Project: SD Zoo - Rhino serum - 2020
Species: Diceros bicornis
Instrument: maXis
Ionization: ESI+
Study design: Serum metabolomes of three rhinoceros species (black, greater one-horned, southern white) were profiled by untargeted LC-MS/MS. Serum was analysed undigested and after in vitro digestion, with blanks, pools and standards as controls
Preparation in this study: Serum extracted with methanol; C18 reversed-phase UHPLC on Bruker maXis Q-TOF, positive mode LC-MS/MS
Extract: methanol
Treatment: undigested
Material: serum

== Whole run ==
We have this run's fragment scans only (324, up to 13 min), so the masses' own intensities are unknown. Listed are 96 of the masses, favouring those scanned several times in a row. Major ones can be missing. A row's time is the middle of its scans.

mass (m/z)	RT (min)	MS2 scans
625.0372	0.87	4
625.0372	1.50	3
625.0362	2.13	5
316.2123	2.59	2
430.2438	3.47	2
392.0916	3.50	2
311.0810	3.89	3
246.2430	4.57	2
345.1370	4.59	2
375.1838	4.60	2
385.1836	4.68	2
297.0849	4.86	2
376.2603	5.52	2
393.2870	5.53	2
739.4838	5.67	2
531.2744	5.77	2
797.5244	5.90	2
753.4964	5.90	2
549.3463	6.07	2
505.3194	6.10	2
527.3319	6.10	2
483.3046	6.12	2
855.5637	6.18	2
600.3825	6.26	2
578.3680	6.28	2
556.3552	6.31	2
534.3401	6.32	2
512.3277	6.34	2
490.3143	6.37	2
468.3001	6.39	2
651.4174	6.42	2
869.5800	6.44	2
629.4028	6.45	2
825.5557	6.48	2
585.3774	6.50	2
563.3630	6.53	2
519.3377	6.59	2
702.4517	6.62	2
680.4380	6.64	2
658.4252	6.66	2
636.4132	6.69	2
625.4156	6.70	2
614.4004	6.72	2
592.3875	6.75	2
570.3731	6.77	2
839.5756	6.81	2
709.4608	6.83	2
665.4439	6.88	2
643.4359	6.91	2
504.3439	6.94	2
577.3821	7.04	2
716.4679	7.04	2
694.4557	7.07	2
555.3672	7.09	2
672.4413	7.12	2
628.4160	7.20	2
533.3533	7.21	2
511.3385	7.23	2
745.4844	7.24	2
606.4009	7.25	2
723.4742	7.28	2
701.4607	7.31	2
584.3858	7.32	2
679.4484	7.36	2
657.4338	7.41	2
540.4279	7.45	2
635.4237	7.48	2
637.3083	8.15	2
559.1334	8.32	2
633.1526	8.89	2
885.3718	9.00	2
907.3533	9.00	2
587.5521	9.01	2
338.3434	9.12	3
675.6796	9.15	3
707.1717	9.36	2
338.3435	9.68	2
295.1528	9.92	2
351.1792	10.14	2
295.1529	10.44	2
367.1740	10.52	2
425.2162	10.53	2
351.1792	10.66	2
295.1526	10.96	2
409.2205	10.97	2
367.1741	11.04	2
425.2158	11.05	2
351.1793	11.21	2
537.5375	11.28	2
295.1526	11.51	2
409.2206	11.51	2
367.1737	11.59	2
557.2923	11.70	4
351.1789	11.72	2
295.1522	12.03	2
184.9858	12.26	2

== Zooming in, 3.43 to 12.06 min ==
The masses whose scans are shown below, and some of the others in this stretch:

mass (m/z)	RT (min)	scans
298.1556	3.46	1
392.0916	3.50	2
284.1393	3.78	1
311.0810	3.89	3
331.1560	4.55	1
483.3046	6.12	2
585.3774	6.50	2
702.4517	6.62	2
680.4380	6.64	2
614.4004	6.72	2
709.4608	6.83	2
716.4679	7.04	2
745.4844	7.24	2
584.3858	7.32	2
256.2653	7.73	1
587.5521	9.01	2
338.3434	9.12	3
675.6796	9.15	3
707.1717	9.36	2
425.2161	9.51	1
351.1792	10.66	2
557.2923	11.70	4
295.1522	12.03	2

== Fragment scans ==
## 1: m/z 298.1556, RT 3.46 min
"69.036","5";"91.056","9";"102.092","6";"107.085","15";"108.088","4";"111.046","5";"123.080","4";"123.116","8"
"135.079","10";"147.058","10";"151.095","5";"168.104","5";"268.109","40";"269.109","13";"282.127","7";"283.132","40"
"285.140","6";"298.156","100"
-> Peaks explained: 268.109 C15H14N3O2+, 107.085 C8H11+. Ion formula probably C17H20N3O2+. Estimated probability 0.68.

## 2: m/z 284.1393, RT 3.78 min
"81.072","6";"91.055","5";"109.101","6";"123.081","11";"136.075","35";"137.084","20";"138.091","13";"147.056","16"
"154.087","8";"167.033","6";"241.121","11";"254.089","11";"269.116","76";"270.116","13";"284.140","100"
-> Assigned ions: 147.056 C8H7N2O+, 136.075 C8H10NO+. C16H18N3O2+; most likely C16H17N3O2 as [M+H]+. No structure assigned. Estimated probability 0.88.
Ranked candidates for C16H17N3O2 [M+H]+:
  COc1ccc(N(C)c2nc(C)nc3oc(C)cc23)cc1: 36%
  COc1ccc2nc(Cc3[nH]cc(C)c(=O)c3C)[nH]c2c1: 14%
  COc1ccc2c(c1)N1C=C3C(C)C(=O)C(C)=CN3C1N2: 4%
  COc1ccc2nc(-n3cc(C)c(=O)c(C)c3C)[nH]c2c1: 3%
  other: 43%

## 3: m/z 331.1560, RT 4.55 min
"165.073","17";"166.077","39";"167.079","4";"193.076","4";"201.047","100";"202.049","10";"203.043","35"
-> Assigned product ions: 201.047 C13H10Cl+, 193.076 C12H14Cl+. [M+H]+ of C19H23ClN2O, probably 2-[4-[(4-chlorophenyl)-phenylmethyl]piperazin-1-yl]ethanol, OCCN1CCN(C(c2ccccc2)c2ccc(Cl)cc2)CC1. Estimated probability 0.74. Class: Benzene and substituted derivatives.
Ranked candidates for C19H23ClN2O [M+H]+:
  2-[4-[(4-chlorophenyl)-phenylmethyl]piperazin-1-yl]ethanol, OCCN1CCN(C(c2ccccc2)c2ccc(Cl)cc2)CC1: 74%
  other: 26%

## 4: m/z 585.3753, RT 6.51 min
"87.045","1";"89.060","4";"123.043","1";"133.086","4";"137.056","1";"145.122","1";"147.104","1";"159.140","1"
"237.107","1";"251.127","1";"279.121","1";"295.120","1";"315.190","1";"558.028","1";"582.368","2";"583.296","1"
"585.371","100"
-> [M+H]+ of C28H57O10P; a weak lead is CCCCCCCCCCCCCCCCCCOCC(COP(=O)(O)OC1C(O)CC(O)C(O)C1O)OC or something close to it. This scan alone may not settle the call. Estimated probability 0.55.

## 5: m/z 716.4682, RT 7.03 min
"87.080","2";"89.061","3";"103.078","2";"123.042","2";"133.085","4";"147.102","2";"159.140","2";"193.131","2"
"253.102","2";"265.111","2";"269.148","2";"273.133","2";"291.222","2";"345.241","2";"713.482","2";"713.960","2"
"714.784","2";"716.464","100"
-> Ion formula probably C34H70NO12S+. This scan alone may not settle the call. Estimated probability 0.74.

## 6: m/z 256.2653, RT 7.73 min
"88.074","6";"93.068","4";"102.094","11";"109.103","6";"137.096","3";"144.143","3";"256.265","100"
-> C16H34NO+; most likely C16H33NO as [M+H]+. No structure assigned. This scan alone may not settle the call. Estimated probability 0.74.
Ranked candidates for C16H33NO [M+H]+:
  4-Dodecylmorpholine, CCCCCCCCCCCCN1CCOCC1: 28%
  Palmitamide, CCCCCCCCCCCCCCCC(N)=O: 14%
  other: 58%

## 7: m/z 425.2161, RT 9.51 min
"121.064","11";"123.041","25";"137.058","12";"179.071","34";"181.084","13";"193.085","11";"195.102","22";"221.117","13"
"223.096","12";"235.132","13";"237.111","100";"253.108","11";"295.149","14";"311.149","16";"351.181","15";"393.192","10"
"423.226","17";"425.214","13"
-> Precursor loses CH4O to 393.192. Assigned ions: 195.102 C11H15O3+, 179.071 C10H11O3+, 123.041 C5H8NaO2+. C20H34NaO8+; most likely C20H34O8 as [M+Na]+. No structure assigned. Estimated probability 0.89.

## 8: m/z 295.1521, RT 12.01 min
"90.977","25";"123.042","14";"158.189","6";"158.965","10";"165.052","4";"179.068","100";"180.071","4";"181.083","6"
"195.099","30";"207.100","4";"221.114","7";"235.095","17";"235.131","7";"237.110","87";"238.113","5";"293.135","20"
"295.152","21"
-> Assigned ions: 195.099 C9H16NaO3+, 179.068 C8H12NaO3+, 90.977 C3NaO2+. Ion formula probably C14H24NaO5+. Estimated probability 0.80.
Ranked candidates for C14H24O5 [M+Na]+:
  1,2-bis[(4S)-2,2-dimethyl-1,3-dioxolan-4-yl]but-3-en-2-ol, C=CC(O)(CC1COC(C)(C)O1)C1COC(C)(C)O1: 16%
  other: 84%

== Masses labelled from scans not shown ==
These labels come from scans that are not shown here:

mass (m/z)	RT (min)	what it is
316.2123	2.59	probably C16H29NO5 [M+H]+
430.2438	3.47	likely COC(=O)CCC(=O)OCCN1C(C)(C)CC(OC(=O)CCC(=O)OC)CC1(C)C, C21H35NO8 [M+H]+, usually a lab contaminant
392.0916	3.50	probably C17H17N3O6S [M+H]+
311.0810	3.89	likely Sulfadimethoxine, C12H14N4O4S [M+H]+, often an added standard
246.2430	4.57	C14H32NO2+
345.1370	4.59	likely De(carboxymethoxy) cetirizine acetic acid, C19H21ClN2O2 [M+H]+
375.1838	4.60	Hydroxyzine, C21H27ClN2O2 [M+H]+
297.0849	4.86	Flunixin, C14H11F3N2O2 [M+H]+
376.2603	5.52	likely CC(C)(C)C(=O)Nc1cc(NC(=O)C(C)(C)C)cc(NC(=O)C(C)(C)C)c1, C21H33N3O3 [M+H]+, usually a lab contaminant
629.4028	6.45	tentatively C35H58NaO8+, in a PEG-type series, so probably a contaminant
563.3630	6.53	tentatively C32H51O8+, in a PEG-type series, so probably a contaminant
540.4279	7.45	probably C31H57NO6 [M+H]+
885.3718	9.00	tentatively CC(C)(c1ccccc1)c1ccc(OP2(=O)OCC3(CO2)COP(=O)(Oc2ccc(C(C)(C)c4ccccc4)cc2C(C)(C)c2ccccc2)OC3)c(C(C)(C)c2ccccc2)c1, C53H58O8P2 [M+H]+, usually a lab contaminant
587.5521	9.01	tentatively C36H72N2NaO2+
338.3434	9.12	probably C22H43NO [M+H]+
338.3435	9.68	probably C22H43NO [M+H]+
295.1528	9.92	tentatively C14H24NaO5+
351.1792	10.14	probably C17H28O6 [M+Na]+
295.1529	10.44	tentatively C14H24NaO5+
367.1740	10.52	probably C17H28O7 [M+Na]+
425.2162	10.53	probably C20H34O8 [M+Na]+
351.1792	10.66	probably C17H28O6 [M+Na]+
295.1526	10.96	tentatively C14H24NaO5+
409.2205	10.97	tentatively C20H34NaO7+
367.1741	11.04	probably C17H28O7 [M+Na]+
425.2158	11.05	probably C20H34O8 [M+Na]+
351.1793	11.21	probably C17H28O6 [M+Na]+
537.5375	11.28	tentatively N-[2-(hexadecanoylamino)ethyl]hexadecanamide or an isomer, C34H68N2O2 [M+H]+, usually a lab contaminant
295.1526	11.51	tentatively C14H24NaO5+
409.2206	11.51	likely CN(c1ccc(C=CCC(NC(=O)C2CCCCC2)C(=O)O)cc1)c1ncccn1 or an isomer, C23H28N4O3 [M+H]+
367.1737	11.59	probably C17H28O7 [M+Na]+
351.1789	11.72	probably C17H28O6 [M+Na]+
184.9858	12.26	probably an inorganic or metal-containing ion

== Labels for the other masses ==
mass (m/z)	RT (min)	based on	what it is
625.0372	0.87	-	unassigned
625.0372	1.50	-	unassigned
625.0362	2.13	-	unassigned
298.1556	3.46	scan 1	tentatively C17H20N3O2+
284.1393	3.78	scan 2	probably C16H17N3O2 [M+H]+
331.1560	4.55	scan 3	likely 2-[4-[(4-chlorophenyl)-phenylmethyl]piperazin-1-yl]ethanol, C19H23ClN2O [M+H]+
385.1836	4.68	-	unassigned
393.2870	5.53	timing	probably [M+NH4]+ of the molecule that gives 376.2603 (C21H33N3O3), usually a lab contaminant
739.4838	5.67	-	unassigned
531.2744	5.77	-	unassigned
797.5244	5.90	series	probably an ethoxylated polymer, one of a series 44.026 Da apart in neutral mass
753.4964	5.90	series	probably an ethoxylated polymer, one of a series 44.026 Da apart in neutral mass
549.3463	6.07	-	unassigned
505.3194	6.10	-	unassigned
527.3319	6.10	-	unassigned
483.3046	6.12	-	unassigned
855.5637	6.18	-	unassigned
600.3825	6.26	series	probably an ethoxylated polymer, one of a series 44.026 Da apart in neutral mass
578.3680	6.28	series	probably an ethoxylated polymer, one of a series 44.026 Da apart in neutral mass
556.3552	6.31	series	probably an ethoxylated polymer, one of a series 44.026 Da apart in neutral mass
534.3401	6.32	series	probably an ethoxylated polymer, one of a series 44.026 Da apart in neutral mass
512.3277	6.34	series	probably an ethoxylated polymer, one of a series 44.026 Da apart in neutral mass
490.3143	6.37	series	probably an ethoxylated polymer, one of a series 44.026 Da apart in neutral mass
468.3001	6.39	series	probably an ethoxylated polymer, one of a series 44.026 Da apart in neutral mass
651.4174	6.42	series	probably an ethoxylated polymer, one of a series 44.026 Da apart in neutral mass
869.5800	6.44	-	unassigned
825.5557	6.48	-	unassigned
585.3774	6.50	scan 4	tentatively CCCCCCCCCCCCCCCCCCOCC(COP(=O)(O)OC1C(O)CC(O)C(O)C1O)OC or an isomer, C28H57O10P [M+H]+, though it lies in a PEG-type series
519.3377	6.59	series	probably an ethoxylated polymer, one of a series 44.026 Da apart in neutral mass
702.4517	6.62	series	probably an ethoxylated polymer, one of a series 44.026 Da apart in neutral mass
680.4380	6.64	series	probably an ethoxylated polymer, one of a series 44.026 Da apart in neutral mass
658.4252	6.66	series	probably an ethoxylated polymer, one of a series 44.026 Da apart in neutral mass
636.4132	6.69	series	probably an ethoxylated polymer, one of a series 44.026 Da apart in neutral mass
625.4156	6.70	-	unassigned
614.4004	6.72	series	probably an ethoxylated polymer, one of a series 44.026 Da apart in neutral mass
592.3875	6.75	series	probably an ethoxylated polymer, one of a series 44.026 Da apart in neutral mass
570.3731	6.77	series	probably an ethoxylated polymer, one of a series 44.026 Da apart in neutral mass
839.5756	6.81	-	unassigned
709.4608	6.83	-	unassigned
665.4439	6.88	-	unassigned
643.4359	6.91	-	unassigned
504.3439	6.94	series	probably an ethoxylated polymer, one of a series 44.026 Da apart in neutral mass
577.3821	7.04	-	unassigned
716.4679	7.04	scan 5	tentatively C34H70NO12S+, in a PEG-type series, so probably a contaminant
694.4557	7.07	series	probably an ethoxylated polymer, one of a series 44.026 Da apart in neutral mass
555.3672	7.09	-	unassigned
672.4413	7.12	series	probably an ethoxylated polymer, one of a series 44.026 Da apart in neutral mass
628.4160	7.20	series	probably an ethoxylated polymer, one of a series 44.026 Da apart in neutral mass
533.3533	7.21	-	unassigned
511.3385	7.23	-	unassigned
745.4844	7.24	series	probably an ethoxylated polymer, one of a series 44.026 Da apart in neutral mass
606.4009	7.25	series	probably an ethoxylated polymer, one of a series 44.026 Da apart in neutral mass
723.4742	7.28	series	probably an ethoxylated polymer, one of a series 44.026 Da apart in neutral mass
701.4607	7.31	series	probably an ethoxylated polymer, one of a series 44.026 Da apart in neutral mass
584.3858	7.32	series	probably an ethoxylated polymer, one of a series 44.026 Da apart in neutral mass
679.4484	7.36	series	probably an ethoxylated polymer, one of a series 44.026 Da apart in neutral mass
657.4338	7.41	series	probably an ethoxylated polymer, one of a series 44.026 Da apart in neutral mass
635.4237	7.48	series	probably an ethoxylated polymer, one of a series 44.026 Da apart in neutral mass
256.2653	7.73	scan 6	probably C16H33NO [M+H]+
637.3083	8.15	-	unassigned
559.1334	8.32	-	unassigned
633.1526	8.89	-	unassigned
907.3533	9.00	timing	probably [M+Na]+ of the molecule that gives 885.3718 (C53H58O8P2), usually a lab contaminant
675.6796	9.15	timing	probably [2M+H]+ of the molecule that gives 338.3434 (C22H43NO)
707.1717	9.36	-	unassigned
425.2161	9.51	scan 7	probably C20H34O8 [M+Na]+
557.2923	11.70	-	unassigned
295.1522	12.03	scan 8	tentatively C14H24NaO5+

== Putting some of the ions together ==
- At 5.52 min, 2 masses probably come from one molecule, likely CC(C)(C)C(=O)Nc1cc(NC(=O)C(C)(C)C)cc(NC(=O)C(C)(C)C)c1 (C21H33N3O3), usually a lab contaminant: 376.2603 [M+H]+ and 393.2870 [M+NH4]+.
- At 9.00 min, 2 masses probably come from one molecule, tentatively CC(C)(c1ccccc1)c1ccc(OP2(=O)OCC3(CO2)COP(=O)(Oc2ccc(C(C)(C)c4ccccc4)cc2C(C)(C)c2ccccc2)OC3)c(C(C)(C)c2ccccc2)c1 (C53H58O8P2), usually a lab contaminant: 885.3718 [M+H]+ and 907.3533 [M+Na]+.
- At 9.12 min, 2 masses probably come from one molecule, C22H43NO: 338.3434 [M+H]+ and 675.6796 [2M+H]+.